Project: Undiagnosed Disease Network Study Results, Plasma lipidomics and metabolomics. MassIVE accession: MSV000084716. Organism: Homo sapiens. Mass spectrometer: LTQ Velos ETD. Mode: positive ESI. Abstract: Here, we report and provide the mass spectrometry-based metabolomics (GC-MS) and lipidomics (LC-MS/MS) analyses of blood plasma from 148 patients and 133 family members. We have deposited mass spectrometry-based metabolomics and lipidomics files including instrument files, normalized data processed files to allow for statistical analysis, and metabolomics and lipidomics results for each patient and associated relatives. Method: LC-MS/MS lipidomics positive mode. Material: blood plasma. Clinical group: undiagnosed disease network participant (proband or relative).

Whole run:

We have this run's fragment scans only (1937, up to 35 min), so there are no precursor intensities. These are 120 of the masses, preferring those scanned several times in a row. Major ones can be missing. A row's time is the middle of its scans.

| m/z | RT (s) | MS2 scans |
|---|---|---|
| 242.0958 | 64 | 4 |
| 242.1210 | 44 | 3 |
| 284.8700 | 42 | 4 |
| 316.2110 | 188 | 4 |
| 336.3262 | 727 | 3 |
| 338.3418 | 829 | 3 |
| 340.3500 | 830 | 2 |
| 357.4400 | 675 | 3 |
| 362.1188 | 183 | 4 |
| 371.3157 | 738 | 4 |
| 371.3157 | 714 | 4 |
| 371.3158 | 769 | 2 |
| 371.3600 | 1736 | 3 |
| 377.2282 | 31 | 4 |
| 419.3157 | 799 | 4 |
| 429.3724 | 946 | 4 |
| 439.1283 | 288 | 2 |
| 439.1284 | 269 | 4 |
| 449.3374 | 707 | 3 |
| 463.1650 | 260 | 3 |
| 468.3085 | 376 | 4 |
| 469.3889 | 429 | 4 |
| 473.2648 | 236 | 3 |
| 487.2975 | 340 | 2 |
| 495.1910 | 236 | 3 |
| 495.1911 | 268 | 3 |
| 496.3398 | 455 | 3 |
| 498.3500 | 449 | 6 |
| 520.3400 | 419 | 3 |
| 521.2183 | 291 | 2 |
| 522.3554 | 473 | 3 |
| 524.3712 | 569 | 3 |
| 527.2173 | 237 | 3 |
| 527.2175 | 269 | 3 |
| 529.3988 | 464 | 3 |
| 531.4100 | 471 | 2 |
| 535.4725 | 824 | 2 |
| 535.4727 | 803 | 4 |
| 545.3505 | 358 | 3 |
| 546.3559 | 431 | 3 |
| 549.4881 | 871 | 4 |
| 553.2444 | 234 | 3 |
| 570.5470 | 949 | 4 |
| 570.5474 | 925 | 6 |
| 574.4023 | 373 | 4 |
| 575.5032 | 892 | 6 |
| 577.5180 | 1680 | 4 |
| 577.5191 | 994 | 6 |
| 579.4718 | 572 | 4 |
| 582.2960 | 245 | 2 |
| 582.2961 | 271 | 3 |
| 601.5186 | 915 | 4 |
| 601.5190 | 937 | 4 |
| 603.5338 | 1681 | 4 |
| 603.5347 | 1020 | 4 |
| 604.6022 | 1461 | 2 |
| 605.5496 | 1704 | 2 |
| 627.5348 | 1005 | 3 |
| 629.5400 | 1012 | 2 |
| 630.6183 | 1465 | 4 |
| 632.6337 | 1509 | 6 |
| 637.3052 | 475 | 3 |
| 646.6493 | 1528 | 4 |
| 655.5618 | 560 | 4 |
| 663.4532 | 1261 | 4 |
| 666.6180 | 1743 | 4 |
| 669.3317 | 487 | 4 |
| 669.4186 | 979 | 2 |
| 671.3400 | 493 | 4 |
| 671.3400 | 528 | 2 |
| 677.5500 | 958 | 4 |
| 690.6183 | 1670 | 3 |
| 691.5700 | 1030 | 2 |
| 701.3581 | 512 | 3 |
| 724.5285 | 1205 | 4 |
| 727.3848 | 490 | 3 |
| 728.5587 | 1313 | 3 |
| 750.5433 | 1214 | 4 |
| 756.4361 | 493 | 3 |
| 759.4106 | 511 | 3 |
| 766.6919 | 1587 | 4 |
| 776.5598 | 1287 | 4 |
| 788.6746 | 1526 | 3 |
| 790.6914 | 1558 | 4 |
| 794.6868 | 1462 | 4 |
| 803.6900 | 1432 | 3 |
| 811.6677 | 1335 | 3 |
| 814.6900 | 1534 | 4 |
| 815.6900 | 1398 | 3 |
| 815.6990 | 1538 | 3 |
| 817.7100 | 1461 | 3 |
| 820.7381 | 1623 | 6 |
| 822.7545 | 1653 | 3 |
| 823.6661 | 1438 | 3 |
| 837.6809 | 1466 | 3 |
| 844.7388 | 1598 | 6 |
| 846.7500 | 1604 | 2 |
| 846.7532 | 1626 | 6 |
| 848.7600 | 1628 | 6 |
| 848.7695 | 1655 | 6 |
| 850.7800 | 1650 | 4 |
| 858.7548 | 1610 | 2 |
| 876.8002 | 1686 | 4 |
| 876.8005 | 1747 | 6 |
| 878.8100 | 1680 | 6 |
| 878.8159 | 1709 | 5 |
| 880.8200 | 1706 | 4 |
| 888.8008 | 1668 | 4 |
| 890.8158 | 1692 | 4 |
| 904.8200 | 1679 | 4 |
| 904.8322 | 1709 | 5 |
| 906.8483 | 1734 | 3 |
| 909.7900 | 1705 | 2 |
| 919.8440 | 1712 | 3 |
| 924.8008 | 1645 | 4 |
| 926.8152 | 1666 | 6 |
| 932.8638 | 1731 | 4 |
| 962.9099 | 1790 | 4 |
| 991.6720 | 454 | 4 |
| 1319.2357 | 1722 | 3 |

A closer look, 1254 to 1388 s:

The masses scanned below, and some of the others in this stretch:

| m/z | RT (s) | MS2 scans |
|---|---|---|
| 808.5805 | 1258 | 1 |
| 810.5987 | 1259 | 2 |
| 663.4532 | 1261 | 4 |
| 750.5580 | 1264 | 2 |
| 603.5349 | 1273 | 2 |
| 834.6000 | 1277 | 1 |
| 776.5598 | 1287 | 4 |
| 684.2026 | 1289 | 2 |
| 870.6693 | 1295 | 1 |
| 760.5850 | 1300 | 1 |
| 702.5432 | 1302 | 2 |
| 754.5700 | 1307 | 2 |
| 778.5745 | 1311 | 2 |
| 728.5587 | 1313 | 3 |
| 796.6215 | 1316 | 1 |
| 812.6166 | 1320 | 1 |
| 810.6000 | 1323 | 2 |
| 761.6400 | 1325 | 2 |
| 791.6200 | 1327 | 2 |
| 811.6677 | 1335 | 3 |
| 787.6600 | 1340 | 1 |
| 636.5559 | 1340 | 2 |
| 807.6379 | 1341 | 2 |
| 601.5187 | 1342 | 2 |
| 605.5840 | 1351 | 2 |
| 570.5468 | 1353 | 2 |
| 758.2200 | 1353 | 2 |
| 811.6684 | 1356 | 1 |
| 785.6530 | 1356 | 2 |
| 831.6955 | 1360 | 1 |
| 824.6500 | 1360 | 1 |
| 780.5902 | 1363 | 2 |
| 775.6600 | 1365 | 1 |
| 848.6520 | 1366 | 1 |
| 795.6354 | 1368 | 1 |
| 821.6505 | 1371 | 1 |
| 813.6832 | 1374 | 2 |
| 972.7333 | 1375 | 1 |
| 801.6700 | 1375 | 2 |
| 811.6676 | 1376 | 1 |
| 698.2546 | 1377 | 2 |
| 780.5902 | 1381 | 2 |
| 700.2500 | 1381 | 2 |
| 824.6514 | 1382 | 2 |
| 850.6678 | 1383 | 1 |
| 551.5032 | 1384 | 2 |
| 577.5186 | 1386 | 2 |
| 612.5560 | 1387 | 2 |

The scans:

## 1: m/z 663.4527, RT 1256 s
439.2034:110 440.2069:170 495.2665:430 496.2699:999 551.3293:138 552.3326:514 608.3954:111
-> [M+H]+ of C42H63O4P, probably Tris(2,4-di-tert-butylphenyl)phosphate, CC(C)(C)c1ccc(OP(=O)(Oc2ccc(C(C)(C)C)cc2C(C)(C)C)Oc2ccc(C(C)(C)C)cc2C(C)(C)C)c(C(C)(C)C)c1.

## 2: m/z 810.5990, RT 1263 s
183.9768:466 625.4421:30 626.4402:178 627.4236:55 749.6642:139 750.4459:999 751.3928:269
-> The ion is C46H85NO8P+. A better scan would help confirm this. Much of the strong signal is not assigned to this ion.

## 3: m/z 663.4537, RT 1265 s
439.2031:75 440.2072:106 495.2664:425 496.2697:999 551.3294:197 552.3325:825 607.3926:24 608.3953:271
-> [M+H]+ of C42H63O4P, probably Tris(2,4-di-tert-butylphenyl)phosphate, CC(C)(C)c1ccc(OP(=O)(Oc2ccc(C(C)(C)C)cc2C(C)(C)C)Oc2ccc(C(C)(C)C)cc2C(C)(C)C)c(C(C)(C)C)c1.

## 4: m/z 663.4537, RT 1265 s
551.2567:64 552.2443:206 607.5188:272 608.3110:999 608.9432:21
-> The ion is C42H64O4P+. A better scan would help confirm this. Much of the strong signal is not assigned to this ion.

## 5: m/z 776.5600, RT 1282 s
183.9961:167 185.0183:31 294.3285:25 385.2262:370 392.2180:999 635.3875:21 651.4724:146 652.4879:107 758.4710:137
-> Best ion formula, uncertain: C45H79NO7P+. A better scan would help confirm this.

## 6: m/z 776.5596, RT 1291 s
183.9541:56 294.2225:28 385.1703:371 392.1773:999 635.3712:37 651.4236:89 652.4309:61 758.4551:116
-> Tentatively the lipid PE 40:5 (C45H80NO8P, [M+H-H2O]+).

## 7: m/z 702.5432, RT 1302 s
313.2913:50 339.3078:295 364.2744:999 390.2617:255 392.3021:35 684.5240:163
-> The ion is C39H77NO7P+. Class: Glycerophospholipids. A better scan would help confirm this.

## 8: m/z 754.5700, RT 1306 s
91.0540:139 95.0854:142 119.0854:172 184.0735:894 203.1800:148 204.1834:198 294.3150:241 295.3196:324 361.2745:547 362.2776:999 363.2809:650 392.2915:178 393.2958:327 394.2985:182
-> Fragments with one fitting formula: 119.0854 C9H11+, 95.0854 C7H11+, 91.0540 C7H7+.

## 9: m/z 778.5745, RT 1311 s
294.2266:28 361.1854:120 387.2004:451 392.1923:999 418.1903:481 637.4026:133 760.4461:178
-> The ion is C45H81NO7P+. A better scan would help confirm this.

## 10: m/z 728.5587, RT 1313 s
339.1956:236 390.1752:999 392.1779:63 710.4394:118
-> The ion is C41H79NO7P+. A better scan would help confirm this.

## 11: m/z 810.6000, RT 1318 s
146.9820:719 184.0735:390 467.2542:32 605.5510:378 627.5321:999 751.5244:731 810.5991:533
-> The ion is C44H86NNaO8P+. A better scan would help confirm this.
Fragment ions: 146.9820 C2H5NaO4P+; 605.5510 C39H73O4+; 627.5321 C39H72NaO4+ loss of C5H14NO4P; 751.5244 C41H77NaO8P+ loss of C3H9N; 810.5991 precursor

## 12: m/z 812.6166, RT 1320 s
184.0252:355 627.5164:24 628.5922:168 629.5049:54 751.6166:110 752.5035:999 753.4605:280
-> The ion is C46H87NO8P+. A better scan would help confirm this. Much of the strong signal is not assigned to this ion.

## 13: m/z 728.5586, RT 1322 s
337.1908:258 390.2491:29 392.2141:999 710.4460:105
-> Best ion formula, uncertain: C41H79NO7P+.

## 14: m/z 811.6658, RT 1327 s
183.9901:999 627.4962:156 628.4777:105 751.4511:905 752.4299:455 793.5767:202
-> Best ion formula, uncertain: C47H92N2O6P+. A better scan would help confirm this. Much of the strong signal is not assigned to this ion.

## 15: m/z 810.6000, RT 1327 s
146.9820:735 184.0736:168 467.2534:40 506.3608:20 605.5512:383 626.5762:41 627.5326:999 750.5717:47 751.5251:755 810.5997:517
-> Best ion formula, uncertain: C44H86NNaO8P+. A better scan would help confirm this.
Fragment ions: 146.9820 C2H5NaO4P+; 605.5512 C39H73O4+; 751.5251 C41H77NaO8P+ loss of C3H9N; 810.5997 precursor

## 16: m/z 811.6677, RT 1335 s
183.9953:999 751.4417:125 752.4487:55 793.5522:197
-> Probably SM 42:3;O2, C47H91N2O6P, as [M+H]+. A better scan would help confirm this.

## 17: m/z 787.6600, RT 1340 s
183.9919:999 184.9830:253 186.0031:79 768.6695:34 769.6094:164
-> Best ion formula, uncertain: C45H90N2O6P+. What was isolated is the M+2 isotope of that ion.

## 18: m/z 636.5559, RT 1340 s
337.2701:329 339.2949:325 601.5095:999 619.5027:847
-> Best ion formula, uncertain: C39H74NO5+. A better scan would help confirm this.

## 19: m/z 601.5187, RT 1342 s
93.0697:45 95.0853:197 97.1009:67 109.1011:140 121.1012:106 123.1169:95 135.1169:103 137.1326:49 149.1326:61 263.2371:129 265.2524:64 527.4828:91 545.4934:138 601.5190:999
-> Best ion formula, uncertain: C39H69O4+.
Fragment ions: 93.0697 C7H9+; 95.0853 C7H11+; 97.1009 C7H13+; 109.1011 C8H13+; 121.1012 C9H13+; 123.1169 C9H15+; 135.1169 C10H15+; 137.1326 C10H17+; 149.1326 C11H17+; 263.2371 C18H31O+; 265.2524 C18H33O+; 527.4828 C36H63O2+ loss of C3H6O2; 545.4934 C36H65O3+ loss of C3H4O; 601.5190 precursor

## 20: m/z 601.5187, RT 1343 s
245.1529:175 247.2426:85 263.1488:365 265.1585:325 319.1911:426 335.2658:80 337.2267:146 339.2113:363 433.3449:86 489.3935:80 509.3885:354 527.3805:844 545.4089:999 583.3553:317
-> Best ion formula, uncertain: C39H69O4+. A better scan would help confirm this. Much of the strong signal is not assigned to this ion.

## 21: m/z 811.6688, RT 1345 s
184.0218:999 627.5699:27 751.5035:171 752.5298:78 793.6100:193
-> Best ion formula, uncertain: C47H92N2O6P+. A better scan would help confirm this. Much of the strong signal is not assigned to this ion.

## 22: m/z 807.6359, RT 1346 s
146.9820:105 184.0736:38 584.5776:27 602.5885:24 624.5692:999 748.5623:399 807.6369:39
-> Tentatively the lipid SM 40:2;O2 (C45H89N2O6P, [M+Na]+).
Fragment ions: 146.9820 C2H5NaO4P+; 624.5692 C40H75NNaO2+ loss of C5H14NO4P; 748.5623 C42H80NNaO6P+ loss of C3H9N; 807.6369 precursor

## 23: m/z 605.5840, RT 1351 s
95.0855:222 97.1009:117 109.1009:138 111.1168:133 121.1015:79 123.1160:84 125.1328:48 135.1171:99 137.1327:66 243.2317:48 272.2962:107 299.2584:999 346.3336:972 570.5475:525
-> Mass differences fit H2O + NH3 to 570.5475. Fragments with one fitting formula: 137.1327 C10H17+, 135.1171 C10H15+, 121.1015 C9H13+, 111.1168 C8H15+, 109.1009 C8H13+, 97.1009 C7H13+, 95.0855 C7H11+.

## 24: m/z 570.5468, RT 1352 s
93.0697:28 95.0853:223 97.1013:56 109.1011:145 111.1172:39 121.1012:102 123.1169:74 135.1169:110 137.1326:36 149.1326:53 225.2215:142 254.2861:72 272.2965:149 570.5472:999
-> Best ion formula, uncertain: C35H72NO4+. A better scan would help confirm this.
Fragment ions: 93.0697 C7H9+; 95.0853 C7H11+; 97.1013 C7H13+; 109.1011 C8H13+; 111.1172 C8H15+; 121.1012 C9H13+; 123.1169 C9H15+; 135.1169 C10H15+; 137.1326 C10H17+; 149.1326 C11H17+; 225.2215 C15H29O+; 570.5472 precursor

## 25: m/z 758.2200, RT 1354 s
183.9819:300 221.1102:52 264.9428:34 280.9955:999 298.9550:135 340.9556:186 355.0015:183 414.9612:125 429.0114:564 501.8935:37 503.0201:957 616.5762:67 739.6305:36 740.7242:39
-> Reads as siloxane background ion. A better scan would help confirm this.

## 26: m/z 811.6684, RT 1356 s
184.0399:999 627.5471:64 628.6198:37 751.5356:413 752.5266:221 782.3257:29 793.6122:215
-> Likely formula C47H91N2O6P ([M+H]+, ion C47H92N2O6P+). A better scan would help confirm this.
Fragment ions: 184.0399 C11H6NO2+; 627.5471 C38H76O4P+ loss of C9H16N2O2

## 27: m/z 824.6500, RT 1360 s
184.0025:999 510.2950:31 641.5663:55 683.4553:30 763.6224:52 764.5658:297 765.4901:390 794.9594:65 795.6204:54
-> Likely formula C48H90NO7P ([M+H]+, ion C48H91NO7P+). A better scan would help confirm this.
Fragment ions: 641.5663 C46H73O+

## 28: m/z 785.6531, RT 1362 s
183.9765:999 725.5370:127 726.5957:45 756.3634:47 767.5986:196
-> Best ion formula, uncertain: C45H90N2O6P+. A better scan would help confirm this.

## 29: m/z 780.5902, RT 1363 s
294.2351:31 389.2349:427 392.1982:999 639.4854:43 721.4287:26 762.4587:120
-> The ion is C45H83NO7P+. A better scan would help confirm this.
Fragment ions: 389.2349 C26H31NO2+•; 392.1982 C21H31NO4P+

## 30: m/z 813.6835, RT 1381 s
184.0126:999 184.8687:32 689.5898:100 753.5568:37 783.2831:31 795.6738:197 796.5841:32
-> Best ion formula, uncertain: C47H94N2O6P+. A better scan would help confirm this.
Fragment ions: 795.6738 C47H92N2O5P+ loss of H2O

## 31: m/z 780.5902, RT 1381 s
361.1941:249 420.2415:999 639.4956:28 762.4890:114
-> Tentatively the lipid PE 40:3 (C45H84NO8P, [M+H-H2O]+). A better scan would help confirm this.
Fragment ions: 420.2415 C24H37O4P+•

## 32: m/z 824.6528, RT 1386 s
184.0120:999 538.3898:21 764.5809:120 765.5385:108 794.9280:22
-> Best ion formula, uncertain: C48H91NO7P+. A better scan would help confirm this.

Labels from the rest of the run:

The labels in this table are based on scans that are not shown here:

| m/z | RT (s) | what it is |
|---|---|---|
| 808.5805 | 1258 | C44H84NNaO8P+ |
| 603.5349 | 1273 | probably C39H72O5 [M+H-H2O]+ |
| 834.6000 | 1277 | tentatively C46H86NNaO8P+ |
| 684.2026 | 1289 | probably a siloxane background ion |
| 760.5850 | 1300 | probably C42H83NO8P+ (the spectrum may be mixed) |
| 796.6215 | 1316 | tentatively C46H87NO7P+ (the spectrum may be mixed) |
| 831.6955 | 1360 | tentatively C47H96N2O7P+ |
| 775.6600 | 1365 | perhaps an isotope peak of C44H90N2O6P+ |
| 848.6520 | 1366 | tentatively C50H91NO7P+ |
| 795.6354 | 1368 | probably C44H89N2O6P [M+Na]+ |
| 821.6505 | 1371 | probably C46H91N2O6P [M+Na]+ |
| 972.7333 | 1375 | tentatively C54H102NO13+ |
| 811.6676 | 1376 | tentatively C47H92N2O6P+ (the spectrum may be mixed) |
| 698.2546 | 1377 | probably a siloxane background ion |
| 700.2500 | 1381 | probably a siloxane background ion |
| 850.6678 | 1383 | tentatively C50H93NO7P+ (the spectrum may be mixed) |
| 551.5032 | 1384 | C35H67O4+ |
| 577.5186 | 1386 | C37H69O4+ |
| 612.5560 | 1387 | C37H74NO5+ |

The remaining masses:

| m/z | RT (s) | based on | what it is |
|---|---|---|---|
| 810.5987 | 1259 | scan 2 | probably C46H85NO8P+ (the spectrum may be mixed) |
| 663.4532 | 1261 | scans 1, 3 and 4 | likely Tris(2,4-di-tert-butylphenyl)phosphate, C42H63O4P [M+H]+, usually a lab contaminant |
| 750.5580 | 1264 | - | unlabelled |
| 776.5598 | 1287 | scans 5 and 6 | tentatively PE 40:5, C45H80NO8P [M+H-H2O]+ |
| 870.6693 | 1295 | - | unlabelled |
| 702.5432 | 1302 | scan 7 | probably C39H77NO7P+ |
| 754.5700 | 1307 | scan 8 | unlabelled |
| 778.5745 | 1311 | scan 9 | probably C45H81NO7P+ |
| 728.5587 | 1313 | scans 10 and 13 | probably C41H79NO7P+ |
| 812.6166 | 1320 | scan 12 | probably C46H87NO8P+ (the spectrum may be mixed) |
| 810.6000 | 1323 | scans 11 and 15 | probably C44H86NNaO8P+ |
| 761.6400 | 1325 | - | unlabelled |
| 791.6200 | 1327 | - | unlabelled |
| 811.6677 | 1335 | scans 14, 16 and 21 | likely SM 42:3;O2, C47H91N2O6P [M+H]+ |
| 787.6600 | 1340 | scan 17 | perhaps an isotope peak of C45H90N2O6P+ |
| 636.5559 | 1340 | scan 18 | tentatively C39H74NO5+ |
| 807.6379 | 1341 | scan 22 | tentatively SM 40:2;O2, C45H89N2O6P [M+Na]+ |
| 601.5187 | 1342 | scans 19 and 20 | tentatively C39H69O4+ |
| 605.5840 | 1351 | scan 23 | unlabelled |
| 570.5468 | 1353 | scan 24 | tentatively C35H72NO4+ |
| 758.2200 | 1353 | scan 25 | probably a siloxane background ion |
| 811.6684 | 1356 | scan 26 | probably C47H91N2O6P [M+H]+ |
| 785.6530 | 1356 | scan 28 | tentatively C45H90N2O6P+ |
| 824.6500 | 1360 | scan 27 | probably C48H90NO7P [M+H]+ |
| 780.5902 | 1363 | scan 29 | probably C45H83NO7P+ |
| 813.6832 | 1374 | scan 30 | tentatively C47H94N2O6P+ |
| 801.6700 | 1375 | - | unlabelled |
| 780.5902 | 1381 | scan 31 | tentatively PE 40:3, C45H84NO8P [M+H-H2O]+ |
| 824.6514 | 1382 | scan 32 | tentatively C48H91NO7P+ |